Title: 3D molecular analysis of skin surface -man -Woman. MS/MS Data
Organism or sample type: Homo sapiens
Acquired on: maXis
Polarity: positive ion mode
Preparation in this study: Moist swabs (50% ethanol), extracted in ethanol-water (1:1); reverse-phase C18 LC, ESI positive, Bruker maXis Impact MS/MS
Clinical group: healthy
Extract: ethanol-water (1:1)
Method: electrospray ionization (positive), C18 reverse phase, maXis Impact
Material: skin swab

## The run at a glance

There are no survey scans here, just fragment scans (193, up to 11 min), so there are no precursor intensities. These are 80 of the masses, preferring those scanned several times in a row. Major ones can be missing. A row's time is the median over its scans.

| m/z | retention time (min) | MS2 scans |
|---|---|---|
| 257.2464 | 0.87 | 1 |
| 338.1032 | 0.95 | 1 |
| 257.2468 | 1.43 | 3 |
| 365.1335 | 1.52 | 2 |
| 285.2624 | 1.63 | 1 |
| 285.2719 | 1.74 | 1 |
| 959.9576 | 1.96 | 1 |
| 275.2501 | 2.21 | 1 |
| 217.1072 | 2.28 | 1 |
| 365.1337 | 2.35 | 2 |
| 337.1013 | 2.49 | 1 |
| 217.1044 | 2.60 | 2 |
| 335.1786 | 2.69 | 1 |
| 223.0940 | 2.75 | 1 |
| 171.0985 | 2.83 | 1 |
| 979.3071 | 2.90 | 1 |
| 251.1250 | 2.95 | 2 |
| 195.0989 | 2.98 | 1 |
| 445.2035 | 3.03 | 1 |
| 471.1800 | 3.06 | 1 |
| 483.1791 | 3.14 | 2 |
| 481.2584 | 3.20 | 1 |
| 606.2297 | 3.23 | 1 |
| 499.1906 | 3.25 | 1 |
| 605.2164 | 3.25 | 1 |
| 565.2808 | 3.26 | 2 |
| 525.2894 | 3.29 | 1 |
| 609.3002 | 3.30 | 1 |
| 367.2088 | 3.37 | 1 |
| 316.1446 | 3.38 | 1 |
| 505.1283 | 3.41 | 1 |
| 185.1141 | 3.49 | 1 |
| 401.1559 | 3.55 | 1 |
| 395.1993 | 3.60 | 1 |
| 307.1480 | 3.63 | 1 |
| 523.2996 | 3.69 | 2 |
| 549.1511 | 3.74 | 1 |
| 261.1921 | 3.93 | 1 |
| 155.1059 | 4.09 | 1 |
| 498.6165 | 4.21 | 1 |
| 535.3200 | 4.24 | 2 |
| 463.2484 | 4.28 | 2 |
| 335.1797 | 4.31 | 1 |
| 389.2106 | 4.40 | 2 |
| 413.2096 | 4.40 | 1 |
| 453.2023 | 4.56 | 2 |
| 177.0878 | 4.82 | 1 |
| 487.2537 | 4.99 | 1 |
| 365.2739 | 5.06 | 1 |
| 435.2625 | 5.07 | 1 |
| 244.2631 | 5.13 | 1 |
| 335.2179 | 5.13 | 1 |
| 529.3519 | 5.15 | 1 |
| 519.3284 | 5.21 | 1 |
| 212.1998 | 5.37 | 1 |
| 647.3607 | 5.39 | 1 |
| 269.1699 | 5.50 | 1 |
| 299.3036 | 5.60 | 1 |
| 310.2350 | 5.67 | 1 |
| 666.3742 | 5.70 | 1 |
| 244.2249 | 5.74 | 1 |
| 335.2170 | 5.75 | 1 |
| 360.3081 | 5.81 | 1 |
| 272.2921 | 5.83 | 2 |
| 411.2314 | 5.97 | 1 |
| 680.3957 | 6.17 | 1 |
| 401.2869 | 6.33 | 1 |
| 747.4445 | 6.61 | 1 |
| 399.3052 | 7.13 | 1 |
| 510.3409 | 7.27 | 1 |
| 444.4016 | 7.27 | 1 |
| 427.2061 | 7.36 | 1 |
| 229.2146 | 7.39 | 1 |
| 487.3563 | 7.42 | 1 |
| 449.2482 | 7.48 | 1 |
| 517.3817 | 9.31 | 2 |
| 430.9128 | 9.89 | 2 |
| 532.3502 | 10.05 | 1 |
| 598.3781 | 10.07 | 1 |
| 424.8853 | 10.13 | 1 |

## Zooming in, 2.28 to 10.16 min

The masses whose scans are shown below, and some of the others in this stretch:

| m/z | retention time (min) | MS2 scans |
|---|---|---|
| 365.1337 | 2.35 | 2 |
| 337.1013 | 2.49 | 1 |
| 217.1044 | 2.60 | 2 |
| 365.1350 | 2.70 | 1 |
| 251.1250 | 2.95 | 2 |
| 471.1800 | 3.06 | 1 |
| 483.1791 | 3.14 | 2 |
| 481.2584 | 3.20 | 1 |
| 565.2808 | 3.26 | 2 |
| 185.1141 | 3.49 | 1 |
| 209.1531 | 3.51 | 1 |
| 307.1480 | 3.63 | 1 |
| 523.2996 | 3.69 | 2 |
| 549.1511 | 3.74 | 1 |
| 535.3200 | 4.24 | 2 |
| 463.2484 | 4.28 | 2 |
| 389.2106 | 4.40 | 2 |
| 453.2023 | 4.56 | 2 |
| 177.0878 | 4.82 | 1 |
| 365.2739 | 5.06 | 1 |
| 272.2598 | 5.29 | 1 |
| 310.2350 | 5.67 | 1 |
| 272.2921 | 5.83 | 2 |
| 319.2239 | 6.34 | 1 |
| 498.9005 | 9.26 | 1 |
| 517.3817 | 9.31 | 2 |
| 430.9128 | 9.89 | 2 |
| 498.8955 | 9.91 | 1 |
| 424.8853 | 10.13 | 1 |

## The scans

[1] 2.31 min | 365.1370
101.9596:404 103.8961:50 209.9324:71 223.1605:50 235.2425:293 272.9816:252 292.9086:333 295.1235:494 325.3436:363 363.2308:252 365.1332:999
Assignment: Tentative composition C20H22NaO5+. Another ion of the same compound would help confirm this. Some main peaks are unassigned, so the spectrum may be mixed.

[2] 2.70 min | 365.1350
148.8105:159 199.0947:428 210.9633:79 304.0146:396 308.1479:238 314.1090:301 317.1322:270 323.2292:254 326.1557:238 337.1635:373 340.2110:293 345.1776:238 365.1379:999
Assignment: The ion is C20H22NaO5+. Another ion of the same compound would help confirm this. Some main peaks are unassigned, so the spectrum may be mixed.

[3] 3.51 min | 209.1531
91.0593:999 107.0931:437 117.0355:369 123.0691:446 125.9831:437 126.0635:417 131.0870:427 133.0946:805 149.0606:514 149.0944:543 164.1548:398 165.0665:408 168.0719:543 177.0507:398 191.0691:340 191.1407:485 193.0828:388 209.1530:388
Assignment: Tentative composition C13H21O2+. Another ion of the same compound would help confirm this. Some main peaks are unassigned, so the spectrum may be mixed.

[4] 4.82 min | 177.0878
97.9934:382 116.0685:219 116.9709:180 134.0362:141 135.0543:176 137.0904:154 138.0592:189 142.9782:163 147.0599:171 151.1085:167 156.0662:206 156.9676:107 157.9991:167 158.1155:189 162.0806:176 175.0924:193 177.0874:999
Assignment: The ion is C9H14NaO2+. Another ion of the same compound would help confirm this. Some main peaks are unassigned, so the spectrum may be mixed.

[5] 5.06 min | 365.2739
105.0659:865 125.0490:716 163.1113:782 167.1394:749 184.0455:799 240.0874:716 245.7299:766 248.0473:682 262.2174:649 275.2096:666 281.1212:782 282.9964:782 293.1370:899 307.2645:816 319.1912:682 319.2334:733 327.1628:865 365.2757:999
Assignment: Tentative composition C19H38N2NaO3+. Another ion of the same compound would help confirm this. Some main peaks are unassigned, so the spectrum may be mixed.

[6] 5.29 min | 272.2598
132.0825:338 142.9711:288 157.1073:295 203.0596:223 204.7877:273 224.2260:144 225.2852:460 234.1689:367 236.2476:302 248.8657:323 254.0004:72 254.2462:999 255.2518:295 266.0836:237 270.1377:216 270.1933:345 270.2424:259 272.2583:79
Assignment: The ion is C16H34NO2+. A better scan would help confirm this. Some main peaks are unassigned, so the spectrum may be mixed.

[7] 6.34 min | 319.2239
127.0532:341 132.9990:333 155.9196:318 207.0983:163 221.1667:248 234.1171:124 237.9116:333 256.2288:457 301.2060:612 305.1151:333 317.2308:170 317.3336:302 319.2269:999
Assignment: Tentative composition C18H32NaO3+. Another ion of the same compound would help confirm this. Some main peaks are unassigned, so the spectrum may be mixed.

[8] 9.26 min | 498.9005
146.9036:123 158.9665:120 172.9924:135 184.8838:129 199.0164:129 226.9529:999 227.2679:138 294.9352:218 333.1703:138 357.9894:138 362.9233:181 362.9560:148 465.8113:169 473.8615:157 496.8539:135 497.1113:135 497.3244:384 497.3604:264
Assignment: Likely salt cluster ion. A better scan would help confirm this. (p = 0.72)

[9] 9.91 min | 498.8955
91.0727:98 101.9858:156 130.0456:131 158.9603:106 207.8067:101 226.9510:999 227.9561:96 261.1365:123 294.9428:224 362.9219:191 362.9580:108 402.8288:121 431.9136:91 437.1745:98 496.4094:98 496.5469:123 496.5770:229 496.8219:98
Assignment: Likely inorganic or metal-containing ion. (p = 0.65)

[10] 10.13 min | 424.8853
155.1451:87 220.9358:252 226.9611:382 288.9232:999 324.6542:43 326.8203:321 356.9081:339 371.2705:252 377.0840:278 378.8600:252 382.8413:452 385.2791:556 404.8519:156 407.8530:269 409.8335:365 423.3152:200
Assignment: Likely inorganic or metal-containing ion. (p = 0.65)

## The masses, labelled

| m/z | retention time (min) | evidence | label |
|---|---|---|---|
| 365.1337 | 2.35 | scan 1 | tentatively C20H22NaO5+ (the spectrum may be mixed) |
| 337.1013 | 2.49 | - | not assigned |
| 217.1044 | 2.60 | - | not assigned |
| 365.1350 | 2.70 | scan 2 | probably C20H22NaO5+ (the spectrum may be mixed) |
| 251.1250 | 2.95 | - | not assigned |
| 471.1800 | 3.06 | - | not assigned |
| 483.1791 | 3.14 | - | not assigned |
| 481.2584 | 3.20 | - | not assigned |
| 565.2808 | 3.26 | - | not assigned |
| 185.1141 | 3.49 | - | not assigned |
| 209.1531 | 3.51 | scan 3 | tentatively C13H21O2+ (the spectrum may be mixed) |
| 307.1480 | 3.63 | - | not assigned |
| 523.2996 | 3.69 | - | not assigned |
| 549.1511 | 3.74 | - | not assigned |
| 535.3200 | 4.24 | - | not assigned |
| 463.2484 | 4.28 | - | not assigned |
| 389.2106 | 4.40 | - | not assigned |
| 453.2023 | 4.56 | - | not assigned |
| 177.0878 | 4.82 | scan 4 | probably C9H14NaO2+ (the spectrum may be mixed) |
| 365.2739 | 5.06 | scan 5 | tentatively C19H38N2NaO3+ (the spectrum may be mixed) |
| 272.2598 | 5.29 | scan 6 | probably C16H34NO2+ (the spectrum may be mixed) |
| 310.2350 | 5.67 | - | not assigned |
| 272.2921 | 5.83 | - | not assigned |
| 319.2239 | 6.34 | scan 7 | tentatively C18H32NaO3+ (the spectrum may be mixed) |
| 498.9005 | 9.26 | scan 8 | probably a salt cluster ion |
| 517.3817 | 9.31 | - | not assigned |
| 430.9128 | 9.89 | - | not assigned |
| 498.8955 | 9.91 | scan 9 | probably an inorganic or metal-containing ion |
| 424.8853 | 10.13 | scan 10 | probably an inorganic or metal-containing ion |